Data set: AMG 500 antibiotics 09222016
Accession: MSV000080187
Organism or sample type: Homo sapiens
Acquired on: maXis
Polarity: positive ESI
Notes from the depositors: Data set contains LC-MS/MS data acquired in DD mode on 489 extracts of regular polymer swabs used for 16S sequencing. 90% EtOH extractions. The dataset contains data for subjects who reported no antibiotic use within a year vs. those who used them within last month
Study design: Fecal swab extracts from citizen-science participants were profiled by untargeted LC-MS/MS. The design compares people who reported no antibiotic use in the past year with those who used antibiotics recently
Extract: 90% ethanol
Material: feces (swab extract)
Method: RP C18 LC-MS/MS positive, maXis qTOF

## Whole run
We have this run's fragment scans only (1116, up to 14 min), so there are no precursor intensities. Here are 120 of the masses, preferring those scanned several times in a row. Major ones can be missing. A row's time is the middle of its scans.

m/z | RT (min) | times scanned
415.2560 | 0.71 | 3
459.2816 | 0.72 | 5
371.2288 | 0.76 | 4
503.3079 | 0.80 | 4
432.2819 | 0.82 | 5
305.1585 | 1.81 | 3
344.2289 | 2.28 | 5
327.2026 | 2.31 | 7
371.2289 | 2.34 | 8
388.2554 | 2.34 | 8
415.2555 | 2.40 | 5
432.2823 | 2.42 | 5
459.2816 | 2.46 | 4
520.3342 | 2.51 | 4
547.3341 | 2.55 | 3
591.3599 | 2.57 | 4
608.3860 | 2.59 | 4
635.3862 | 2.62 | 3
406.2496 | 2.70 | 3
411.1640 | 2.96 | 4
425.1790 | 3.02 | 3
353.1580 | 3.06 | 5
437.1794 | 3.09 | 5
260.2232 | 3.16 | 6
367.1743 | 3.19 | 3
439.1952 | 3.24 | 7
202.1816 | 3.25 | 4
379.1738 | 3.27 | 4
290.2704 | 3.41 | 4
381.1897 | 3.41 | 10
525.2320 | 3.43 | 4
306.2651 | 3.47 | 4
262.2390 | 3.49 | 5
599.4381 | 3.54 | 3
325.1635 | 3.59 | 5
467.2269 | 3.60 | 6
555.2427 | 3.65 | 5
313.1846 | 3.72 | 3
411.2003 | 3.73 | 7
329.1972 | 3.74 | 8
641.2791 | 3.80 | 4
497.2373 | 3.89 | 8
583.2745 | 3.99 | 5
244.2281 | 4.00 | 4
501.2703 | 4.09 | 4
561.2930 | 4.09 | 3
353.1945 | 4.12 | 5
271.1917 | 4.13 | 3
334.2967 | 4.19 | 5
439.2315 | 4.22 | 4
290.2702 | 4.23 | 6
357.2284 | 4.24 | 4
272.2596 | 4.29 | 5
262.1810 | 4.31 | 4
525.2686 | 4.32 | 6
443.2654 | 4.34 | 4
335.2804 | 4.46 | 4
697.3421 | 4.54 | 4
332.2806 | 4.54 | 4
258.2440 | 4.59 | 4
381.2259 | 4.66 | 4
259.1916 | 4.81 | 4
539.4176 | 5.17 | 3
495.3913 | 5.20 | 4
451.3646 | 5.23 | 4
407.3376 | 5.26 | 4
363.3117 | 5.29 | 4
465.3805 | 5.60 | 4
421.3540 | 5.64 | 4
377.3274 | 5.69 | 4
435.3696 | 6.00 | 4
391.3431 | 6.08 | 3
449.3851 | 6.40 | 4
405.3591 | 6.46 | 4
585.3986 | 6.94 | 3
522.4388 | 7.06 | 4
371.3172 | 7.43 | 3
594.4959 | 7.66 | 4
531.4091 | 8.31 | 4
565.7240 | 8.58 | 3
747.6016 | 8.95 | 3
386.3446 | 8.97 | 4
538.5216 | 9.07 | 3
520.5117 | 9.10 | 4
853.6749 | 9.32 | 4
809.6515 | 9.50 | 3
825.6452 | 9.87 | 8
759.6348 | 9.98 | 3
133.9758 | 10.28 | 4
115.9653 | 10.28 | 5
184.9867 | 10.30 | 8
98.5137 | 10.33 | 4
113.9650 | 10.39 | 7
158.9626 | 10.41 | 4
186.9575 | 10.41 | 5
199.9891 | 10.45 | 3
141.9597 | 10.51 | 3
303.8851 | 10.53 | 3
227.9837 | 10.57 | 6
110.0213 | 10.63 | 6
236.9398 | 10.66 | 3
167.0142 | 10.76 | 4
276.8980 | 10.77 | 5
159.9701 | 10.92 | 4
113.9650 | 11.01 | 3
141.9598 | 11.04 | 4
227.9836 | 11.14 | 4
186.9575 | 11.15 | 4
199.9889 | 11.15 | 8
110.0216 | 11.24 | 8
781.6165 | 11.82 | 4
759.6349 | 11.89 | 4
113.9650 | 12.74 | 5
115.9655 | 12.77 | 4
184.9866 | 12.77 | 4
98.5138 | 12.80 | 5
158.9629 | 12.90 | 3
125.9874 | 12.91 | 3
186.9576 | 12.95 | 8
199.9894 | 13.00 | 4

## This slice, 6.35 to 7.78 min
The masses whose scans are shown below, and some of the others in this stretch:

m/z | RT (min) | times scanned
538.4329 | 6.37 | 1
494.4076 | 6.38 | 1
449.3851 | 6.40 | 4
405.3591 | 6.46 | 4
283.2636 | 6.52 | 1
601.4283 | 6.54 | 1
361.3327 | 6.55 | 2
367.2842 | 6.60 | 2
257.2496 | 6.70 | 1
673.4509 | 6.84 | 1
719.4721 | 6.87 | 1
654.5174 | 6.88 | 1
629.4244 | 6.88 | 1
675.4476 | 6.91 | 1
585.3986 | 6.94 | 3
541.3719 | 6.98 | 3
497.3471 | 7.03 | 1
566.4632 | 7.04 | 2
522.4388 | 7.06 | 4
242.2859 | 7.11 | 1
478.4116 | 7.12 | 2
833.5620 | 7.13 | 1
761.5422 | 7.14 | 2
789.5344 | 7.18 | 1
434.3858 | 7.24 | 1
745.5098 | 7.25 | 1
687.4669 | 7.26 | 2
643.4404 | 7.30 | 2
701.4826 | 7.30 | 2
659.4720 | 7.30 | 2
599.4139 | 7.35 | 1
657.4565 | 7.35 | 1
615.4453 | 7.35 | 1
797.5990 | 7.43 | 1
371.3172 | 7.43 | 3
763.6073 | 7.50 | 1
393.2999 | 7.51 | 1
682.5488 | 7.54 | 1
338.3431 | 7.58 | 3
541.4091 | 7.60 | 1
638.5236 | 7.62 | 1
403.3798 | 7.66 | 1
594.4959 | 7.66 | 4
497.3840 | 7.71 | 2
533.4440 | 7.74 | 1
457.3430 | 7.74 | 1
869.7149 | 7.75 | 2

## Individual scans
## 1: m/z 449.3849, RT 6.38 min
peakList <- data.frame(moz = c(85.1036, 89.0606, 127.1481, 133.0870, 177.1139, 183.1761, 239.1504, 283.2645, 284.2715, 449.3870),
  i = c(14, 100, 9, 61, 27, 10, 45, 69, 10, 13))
Tentatively CCCCCCCCCCCCCCCOCCOCCOCCOCCOCCO or a related isomer (C25H52O6, [M+H]+). (p = 0.52). Class: Organooxygen compounds.
Fragment ions: 127.1481 C9H19+; 183.1761 C12H23O+; 239.1504 C10H23O6+; 449.3870 C25H53O6+ precursor
Structure candidates for C25H52O6 [M+H]+, most likely first: 0.40 CCCCCCCCCCCCCCCOCCOCCOCCOCCOCCO; 0.60 other

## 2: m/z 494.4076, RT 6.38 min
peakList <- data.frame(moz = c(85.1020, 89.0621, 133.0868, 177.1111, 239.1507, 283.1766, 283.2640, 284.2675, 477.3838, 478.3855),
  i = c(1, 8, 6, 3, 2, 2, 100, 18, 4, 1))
Ion formula C26H56NO7+; adduct and structure open. Much of the strong signal is not assigned to this ion.

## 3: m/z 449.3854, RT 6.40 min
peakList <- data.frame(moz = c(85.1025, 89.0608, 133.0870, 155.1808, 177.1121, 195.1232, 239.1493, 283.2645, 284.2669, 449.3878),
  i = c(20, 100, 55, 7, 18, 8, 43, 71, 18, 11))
Tentatively CCCCCCCCCCCCCCCOCCOCCOCCOCCOCCO or a related isomer (C25H52O6, [M+H]+). (p = 0.52). Class: Organooxygen compounds.
Fragment ions: 85.1025 C6H13+; 155.1808 C11H23+; 195.1232 C8H19O5+; 239.1493 C10H23O6+; 449.3878 C25H53O6+ precursor

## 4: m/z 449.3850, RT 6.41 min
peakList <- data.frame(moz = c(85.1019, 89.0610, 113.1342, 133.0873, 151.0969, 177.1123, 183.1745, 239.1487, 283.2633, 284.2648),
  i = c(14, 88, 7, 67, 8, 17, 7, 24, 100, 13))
Ion formula C25H53O6+; adduct and structure open. (p = 0.93). Class: Organooxygen compounds.
Fragment ions: 85.1019 C6H13+; 113.1342 C8H17+; 151.0969 C6H15O4+

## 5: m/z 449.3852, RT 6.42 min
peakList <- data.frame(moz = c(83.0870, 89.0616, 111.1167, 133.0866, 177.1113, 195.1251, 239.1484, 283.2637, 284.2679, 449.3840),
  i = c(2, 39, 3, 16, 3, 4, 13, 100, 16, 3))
Ion formula C25H53O6+; adduct and structure open. A better scan would help confirm this. Much of the strong signal is not assigned to this ion.

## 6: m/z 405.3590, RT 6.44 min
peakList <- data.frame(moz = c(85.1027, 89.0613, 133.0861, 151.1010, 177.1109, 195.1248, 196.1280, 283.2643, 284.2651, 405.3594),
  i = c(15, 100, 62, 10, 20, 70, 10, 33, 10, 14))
Tentatively 2-[2-[2-(2-pentadecoxyethoxy)ethoxy]ethoxy]ethanol, CCCCCCCCCCCCCCCOCCOCCOCCOCCO or a related isomer (C23H48O5, [M+H]+). (p = 0.66). Class: Organooxygen compounds.
Fragment ions: 85.1027 C6H13+; 195.1248 C8H19O5+; 405.3594 C23H49O5+ precursor

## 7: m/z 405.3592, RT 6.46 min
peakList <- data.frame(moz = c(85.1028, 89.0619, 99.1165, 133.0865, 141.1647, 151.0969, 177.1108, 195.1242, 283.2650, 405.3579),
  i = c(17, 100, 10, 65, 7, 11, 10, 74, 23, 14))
Ion formula C23H49O5+; adduct and structure open. (p = 1.00).
Fragment ions: 85.1028 C6H13+; 141.1647 C10H21+; 151.0969 C6H15O4+; 195.1242 C8H19O5+; 405.3579 C23H49O5+ precursor

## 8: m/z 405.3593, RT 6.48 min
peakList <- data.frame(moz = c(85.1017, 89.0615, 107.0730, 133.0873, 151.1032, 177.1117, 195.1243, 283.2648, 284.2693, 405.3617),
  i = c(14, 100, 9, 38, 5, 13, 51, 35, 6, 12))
Tentatively 2-[2-[2-(2-pentadecoxyethoxy)ethoxy]ethoxy]ethanol, CCCCCCCCCCCCCCCOCCOCCOCCOCCO or a related isomer (C23H48O5, [M+H]+). (p = 0.67). Class: Organooxygen compounds.
Fragment ions: 85.1017 C6H13+; 195.1243 C8H19O5+; 405.3617 C23H49O5+ precursor

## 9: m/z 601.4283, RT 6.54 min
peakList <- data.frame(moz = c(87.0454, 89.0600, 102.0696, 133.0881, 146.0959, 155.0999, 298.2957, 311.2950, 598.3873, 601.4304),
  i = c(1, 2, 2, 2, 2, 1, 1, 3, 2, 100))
By mass alone: 89.0600 C4H9O2+, 87.0454 C4H7O2+.

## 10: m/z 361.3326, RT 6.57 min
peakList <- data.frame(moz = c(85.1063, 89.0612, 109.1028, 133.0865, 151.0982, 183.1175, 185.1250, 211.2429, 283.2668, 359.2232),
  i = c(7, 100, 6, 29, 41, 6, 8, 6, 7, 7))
Likely 2-[2-(2-pentadecoxyethoxy)ethoxy]ethanol, CCCCCCCCCCCCCCCOCCOCCOCCO or a close isomer (C21H44O4, [M+H]+). (p = 0.71). Class: Organooxygen compounds.
Fragment ions: 109.1028 C8H13+; 151.0982 C6H15O4+; 211.2429 C15H31+; 283.2668 C18H35O2+

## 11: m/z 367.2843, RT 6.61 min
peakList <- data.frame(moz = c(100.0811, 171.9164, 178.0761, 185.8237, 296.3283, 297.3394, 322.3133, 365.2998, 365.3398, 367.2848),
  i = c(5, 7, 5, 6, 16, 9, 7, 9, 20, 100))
Ion formula probably C20H40NaO4+. Another ion of the same compound would help confirm this.

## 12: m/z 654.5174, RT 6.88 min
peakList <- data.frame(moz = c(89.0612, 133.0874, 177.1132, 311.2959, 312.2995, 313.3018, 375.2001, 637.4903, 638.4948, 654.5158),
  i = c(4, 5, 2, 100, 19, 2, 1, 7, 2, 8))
Likely CCCCCCCCCCCCCCCCCC(=O)OCCOCCOCCOCCOCCOCCOCCOCCO or a close isomer (C34H68O10, [M+NH4]+). (p = 0.74). Class: Fatty Acyls.
Fragment ions: 311.2959 C20H39O2+; 637.4903 C34H69O10+ (loss of NH3); 654.5158 C34H72NO10+ precursor

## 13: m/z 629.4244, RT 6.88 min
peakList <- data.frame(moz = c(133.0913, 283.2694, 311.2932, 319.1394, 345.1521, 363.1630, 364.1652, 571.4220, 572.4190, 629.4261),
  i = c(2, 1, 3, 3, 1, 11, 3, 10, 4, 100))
Tentatively CCCCCCCCCCCCCCCCCC(=O)OCCOCCOCCOCCOCCOCCOCC(=O)O or a related isomer (C32H62O10, [M+Na]+). A better scan would help confirm this. (p = 0.59).
Fragment ions: 363.1630 C14H28NaO9+; 629.4261 C32H62NaO10+ precursor

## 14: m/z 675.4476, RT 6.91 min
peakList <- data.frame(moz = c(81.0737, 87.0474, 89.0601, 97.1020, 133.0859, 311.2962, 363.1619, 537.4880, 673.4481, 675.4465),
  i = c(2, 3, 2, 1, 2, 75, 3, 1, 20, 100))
Appears at about the same time as scan 12, and together they fit one molecule, C34H68O10, as [M+NH4]+ there and [M+K]+ here. So this ion is probably C34H68KO10+.
Fragment ions: 311.2962 C20H39O2+; 675.4465 C34H68KO10+ precursor

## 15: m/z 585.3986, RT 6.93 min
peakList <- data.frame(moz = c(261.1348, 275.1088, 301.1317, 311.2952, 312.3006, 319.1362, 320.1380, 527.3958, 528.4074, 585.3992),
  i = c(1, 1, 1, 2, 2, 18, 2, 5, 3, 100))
Ion formula C30H58NaO9+; adduct and structure open.

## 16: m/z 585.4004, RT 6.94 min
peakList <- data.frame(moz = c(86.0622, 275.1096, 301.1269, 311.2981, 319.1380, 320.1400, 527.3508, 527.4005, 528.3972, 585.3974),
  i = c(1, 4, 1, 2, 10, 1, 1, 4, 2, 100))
No annotation.

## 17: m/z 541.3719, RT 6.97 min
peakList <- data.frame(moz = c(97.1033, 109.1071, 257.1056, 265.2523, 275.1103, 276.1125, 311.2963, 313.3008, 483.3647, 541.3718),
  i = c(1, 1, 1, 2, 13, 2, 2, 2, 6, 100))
Ion formula C28H54NaO8+; adduct and structure open.

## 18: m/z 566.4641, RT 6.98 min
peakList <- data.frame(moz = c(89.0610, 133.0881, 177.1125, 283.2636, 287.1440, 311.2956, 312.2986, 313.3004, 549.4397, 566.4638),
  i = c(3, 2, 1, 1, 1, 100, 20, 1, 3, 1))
Likely CCCCCCCCCCCCCCCCCC(=O)OCCOCCOCCOCCOCCOCCO or a close isomer (C30H60O8, [M+NH4]+). (p = 0.72).
Fragment ions: 311.2956 C20H39O2+; 566.4638 C30H64NO8+ precursor

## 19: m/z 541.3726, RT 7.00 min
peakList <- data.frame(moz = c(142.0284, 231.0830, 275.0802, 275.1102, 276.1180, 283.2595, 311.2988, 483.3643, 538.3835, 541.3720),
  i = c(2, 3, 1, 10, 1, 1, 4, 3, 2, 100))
Ion formula C28H54NaO8+; adduct and structure open. A better scan would help confirm this.

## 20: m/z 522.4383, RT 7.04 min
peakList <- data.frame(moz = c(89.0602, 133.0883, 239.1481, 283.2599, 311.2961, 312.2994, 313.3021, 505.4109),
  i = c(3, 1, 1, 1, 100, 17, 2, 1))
Ion formula C28H60NO7+; adduct and structure open. Much of the strong signal is not assigned to this ion.

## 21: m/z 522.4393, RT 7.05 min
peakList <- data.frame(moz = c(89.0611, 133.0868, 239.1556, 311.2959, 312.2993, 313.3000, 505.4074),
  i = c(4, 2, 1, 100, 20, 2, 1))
Ion formula C28H60NO7+; adduct and structure open. Much of the strong signal is not assigned to this ion.

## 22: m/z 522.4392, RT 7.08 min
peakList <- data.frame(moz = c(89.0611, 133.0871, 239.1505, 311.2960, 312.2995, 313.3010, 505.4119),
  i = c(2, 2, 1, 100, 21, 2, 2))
Ion formula C28H60NO7+; adduct and structure open. Much of the strong signal is not assigned to this ion.

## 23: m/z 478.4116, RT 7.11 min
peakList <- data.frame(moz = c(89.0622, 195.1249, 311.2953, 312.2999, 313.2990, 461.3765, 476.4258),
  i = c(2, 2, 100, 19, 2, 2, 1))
Ion formula C26H56NO6+; adduct and structure open. Much of the strong signal is not assigned to this ion.

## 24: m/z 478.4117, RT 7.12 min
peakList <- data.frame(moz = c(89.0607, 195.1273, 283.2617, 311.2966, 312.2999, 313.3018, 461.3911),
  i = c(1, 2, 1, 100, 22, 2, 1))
Ion formula C26H56NO6+; adduct and structure open. Much of the strong signal is not assigned to this ion.

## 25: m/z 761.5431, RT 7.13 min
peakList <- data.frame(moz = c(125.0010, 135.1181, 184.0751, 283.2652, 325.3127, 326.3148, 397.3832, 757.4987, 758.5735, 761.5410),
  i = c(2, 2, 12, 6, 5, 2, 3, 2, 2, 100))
By mass alone: 135.1181 C10H15+.

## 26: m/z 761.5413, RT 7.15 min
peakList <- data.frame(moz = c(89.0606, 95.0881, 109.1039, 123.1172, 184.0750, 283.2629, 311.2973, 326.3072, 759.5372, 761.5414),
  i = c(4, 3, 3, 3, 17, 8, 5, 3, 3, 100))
By mass alone: 123.1172 C9H15+, 89.0606 C4H9O2+.

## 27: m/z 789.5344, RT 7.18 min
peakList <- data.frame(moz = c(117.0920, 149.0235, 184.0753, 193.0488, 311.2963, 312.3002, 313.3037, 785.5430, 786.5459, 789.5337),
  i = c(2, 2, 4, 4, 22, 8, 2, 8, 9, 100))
Unassigned.

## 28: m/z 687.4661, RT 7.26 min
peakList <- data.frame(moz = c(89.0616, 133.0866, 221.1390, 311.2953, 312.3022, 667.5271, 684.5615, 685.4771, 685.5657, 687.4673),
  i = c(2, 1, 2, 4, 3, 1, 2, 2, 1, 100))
Unknown.

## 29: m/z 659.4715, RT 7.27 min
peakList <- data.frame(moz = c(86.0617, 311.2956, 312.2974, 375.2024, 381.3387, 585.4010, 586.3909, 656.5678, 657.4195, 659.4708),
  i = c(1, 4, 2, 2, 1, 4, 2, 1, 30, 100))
Ion formula probably C34H68NaO10+. A better scan would help confirm this.

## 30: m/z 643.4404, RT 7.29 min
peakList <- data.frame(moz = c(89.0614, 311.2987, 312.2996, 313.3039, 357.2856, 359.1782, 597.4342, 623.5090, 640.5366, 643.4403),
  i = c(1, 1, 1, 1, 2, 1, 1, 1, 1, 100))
Ion formula probably C33H64NaO10+. Another ion of the same compound would help confirm this.

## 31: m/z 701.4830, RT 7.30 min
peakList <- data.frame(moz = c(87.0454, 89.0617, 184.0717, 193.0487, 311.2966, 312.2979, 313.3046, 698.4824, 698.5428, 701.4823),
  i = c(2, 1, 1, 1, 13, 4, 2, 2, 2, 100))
Likely CCCCCCCCCCCCCCCCCC(=O)OCCOCCOCCOCCOCCOCCOCCOCCOC(C)=O or a close isomer (C36H70O11, [M+Na]+). (p = 0.71).
Fragment ions: 87.0454 C4H7O2+; 311.2966 C20H39O2+; 701.4823 C36H70NaO11+ precursor

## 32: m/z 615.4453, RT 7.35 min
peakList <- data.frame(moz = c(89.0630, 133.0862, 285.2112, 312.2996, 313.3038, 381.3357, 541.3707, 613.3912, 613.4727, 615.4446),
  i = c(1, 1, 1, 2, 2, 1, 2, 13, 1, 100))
Unknown.

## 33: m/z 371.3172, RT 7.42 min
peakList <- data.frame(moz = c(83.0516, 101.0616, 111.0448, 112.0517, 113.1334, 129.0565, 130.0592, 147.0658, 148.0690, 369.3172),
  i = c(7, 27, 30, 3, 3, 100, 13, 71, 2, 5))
[M+H]+ of C22H42O4, probably Di(2-ethylhexyl) adipate, CCCCC(CC)COC(=O)CCCCC(=O)OCC(CC)CCCC. (p = 0.85). Class: Fatty Acyls.
Fragment ions: 101.0616 C5H9O2+; 111.0448 C6H7O2+; 129.0565 C6H9O3+; 147.0658 C6H11O4+
Structure candidates for C22H42O4 [M+H]+, most likely first: 0.85 Di(2-ethylhexyl) adipate, CCCCC(CC)COC(=O)CCCCC(=O)OCC(CC)CCCC; 0.15 other

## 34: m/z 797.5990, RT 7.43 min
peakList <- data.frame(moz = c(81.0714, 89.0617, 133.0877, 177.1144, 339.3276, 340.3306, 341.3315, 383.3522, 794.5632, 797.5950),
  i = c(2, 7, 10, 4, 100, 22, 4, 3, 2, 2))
Ion formula probably C42H85O13+. Another ion of the same compound would help confirm this. (p = 0.56).
Fragment ions: 133.0877 C6H13O3+; 177.1144 C8H17O4+; 339.3276 C22H43O2+

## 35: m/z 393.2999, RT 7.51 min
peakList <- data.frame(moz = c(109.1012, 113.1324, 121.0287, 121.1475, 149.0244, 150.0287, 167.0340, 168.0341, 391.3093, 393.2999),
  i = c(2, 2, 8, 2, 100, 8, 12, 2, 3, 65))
Comes out with scan 33, and the two masses fit one molecule, C22H42O4, as [M+H]+ there and [M+Na]+ here. The ion is then C22H42NaO4+.

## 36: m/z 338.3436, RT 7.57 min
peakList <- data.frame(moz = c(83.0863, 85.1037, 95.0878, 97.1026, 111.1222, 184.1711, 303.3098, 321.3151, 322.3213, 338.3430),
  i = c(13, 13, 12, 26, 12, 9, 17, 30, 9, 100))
Ion formula probably C22H44NO+. A better scan would help confirm this.

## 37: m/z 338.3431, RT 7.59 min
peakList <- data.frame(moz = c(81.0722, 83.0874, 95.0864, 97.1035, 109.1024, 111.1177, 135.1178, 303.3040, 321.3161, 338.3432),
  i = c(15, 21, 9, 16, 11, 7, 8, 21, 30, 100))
Tentatively the lipid FA 22:1 amide (C22H43NO, [M+H]+). (p = 0.50).
Fragment ions: 95.0864 C7H11+; 109.1024 C8H13+; 111.1177 C8H15+; 135.1178 C10H15+; 321.3161 C22H41O+ (loss of NH3); 338.3432 C22H44NO+ precursor

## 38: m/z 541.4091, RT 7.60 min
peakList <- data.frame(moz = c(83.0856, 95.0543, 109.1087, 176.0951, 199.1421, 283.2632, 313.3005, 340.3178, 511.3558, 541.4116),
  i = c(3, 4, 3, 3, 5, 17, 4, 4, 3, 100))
By mass alone: 83.0856 C6H11+.

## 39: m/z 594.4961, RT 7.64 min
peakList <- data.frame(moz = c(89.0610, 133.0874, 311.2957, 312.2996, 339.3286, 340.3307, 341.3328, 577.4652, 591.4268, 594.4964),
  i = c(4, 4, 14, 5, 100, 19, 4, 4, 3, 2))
C32H68NO8+; most likely C32H64O8 as [M+NH4]+. No structure assigned.

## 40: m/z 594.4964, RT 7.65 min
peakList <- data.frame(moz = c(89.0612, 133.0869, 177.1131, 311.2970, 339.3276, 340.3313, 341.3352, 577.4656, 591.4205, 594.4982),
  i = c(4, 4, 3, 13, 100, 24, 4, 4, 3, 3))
C32H68NO8+; most likely C32H64O8 as [M+NH4]+. No structure assigned. Much of the strong signal is not assigned to this ion.

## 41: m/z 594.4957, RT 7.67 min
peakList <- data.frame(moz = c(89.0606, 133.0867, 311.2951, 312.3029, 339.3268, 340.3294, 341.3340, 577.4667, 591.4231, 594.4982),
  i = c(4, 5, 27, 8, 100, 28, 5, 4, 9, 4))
C32H68NO8+; most likely C32H64O8 as [M+NH4]+. No structure assigned. Much of the strong signal is not assigned to this ion.

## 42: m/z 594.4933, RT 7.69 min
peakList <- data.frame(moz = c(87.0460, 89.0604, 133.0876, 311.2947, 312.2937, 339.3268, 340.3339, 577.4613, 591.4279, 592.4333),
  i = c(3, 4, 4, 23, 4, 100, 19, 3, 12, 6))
C32H68NO8+; most likely C32H64O8 as [M+NH4]+. No structure assigned. Much of the strong signal is not assigned to this ion.

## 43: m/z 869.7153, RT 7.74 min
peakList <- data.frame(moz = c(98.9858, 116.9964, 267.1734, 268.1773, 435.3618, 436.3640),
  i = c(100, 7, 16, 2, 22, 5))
Ion formula probably C48H103O8P2+. Another ion of the same compound would help confirm this. (p = 0.72).
Fragment ions: 98.9858 H4O4P+; 267.1734 C12H28O4P+; 435.3618 C24H52O4P+

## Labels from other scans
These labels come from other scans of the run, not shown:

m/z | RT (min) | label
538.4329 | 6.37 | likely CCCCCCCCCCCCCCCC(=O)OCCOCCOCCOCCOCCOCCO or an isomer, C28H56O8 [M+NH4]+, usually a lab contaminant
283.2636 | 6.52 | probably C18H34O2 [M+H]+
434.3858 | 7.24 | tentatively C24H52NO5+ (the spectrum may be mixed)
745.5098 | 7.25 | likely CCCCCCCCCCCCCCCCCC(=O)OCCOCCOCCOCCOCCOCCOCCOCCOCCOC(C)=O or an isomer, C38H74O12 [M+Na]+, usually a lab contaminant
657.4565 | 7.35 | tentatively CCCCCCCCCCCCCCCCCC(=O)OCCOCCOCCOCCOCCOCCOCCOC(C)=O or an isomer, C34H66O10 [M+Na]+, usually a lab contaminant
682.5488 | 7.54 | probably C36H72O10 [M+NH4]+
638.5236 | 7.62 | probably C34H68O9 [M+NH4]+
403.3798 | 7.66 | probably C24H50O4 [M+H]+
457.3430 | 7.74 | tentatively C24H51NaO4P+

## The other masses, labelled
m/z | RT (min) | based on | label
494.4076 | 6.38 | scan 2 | probably C26H56NO7+ (the spectrum may be mixed)
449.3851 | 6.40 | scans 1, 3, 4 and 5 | tentatively CCCCCCCCCCCCCCCOCCOCCOCCOCCOCCO or an isomer, C25H52O6 [M+H]+, usually a lab contaminant
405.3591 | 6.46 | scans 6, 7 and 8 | tentatively 2-[2-[2-(2-pentadecoxyethoxy)ethoxy]ethoxy]ethanol or an isomer, C23H48O5 [M+H]+, usually a lab contaminant
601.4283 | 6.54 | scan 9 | no label
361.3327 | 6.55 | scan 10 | likely 2-[2-(2-pentadecoxyethoxy)ethoxy]ethanol or an isomer, C21H44O4 [M+H]+, usually a lab contaminant
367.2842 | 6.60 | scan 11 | tentatively C20H40NaO4+
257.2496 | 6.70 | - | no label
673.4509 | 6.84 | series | likely a PEG-type polymer or detergent, in a series 44.026 Da apart in neutral mass
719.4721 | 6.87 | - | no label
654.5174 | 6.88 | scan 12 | likely CCCCCCCCCCCCCCCCCC(=O)OCCOCCOCCOCCOCCOCCOCCOCCO or an isomer, C34H68O10 [M+NH4]+, usually a lab contaminant
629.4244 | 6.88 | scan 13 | tentatively CCCCCCCCCCCCCCCCCC(=O)OCCOCCOCCOCCOCCOCCOCC(=O)O or an isomer, C32H62O10 [M+Na]+, usually a lab contaminant
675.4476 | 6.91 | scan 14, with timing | probably [M+K]+ of the molecule that gives 654.5174 (C34H68O10), usually a lab contaminant
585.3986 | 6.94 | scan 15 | probably C30H58NaO9+, in a PEG-type series, so probably a contaminant
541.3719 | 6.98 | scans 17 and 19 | probably C28H54NaO8+, in a PEG-type series, so probably a contaminant
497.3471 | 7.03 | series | likely a PEG-type polymer or detergent, in a series 44.026 Da apart in neutral mass
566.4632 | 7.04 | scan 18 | likely CCCCCCCCCCCCCCCCCC(=O)OCCOCCOCCOCCOCCOCCO or an isomer, C30H60O8 [M+NH4]+, usually a lab contaminant
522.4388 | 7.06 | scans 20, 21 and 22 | probably C28H60NO7+ (the spectrum may be mixed)
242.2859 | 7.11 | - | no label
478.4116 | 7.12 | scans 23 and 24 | probably C26H56NO6+ (the spectrum may be mixed)
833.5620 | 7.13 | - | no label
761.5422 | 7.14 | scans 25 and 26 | no label
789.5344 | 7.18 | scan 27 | no label
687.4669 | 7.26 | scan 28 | no label
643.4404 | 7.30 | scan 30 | tentatively C33H64NaO10+
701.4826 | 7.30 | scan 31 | likely CCCCCCCCCCCCCCCCCC(=O)OCCOCCOCCOCCOCCOCCOCCOCCOC(C)=O or an isomer, C36H70O11 [M+Na]+, usually a lab contaminant
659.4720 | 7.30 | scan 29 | tentatively C34H68NaO10+
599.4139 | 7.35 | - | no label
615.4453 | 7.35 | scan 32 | no label
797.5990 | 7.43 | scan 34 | tentatively C42H85O13+
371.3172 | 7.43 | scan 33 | likely Di(2-ethylhexyl) adipate, C22H42O4 [M+H]+, usually a lab contaminant
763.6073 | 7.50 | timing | probably [2M+Na]+ of the molecule that gives 371.3172 (likely Di(2-ethylhexyl) adipate), usually a lab contaminant
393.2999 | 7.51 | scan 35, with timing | probably [M+Na]+ of the molecule that gives 371.3172 (likely Di(2-ethylhexyl) adipate), usually a lab contaminant
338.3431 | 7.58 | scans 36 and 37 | tentatively FA 22:1 amide, C22H43NO [M+H]+, usually a lab contaminant
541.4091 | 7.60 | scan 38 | no label
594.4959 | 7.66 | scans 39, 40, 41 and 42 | probably C32H64O8 [M+NH4]+
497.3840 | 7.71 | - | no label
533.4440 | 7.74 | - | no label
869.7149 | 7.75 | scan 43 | tentatively C48H103O8P2+

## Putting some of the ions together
- At 6.88 min, 2 masses probably come from one molecule, likely CCCCCCCCCCCCCCCCCC(=O)OCCOCCOCCOCCOCCOCCOCCOCCO or an isomer (C34H68O10), usually a lab contaminant: 654.5174 [M+NH4]+ and 675.4476 [M+K]+.
- At 7.43 min, 3 masses probably come from one molecule, likely Di(2-ethylhexyl) adipate (C22H42O4), usually a lab contaminant: 371.3172 [M+H]+, 393.2999 [M+Na]+ and 763.6073 [2M+Na]+.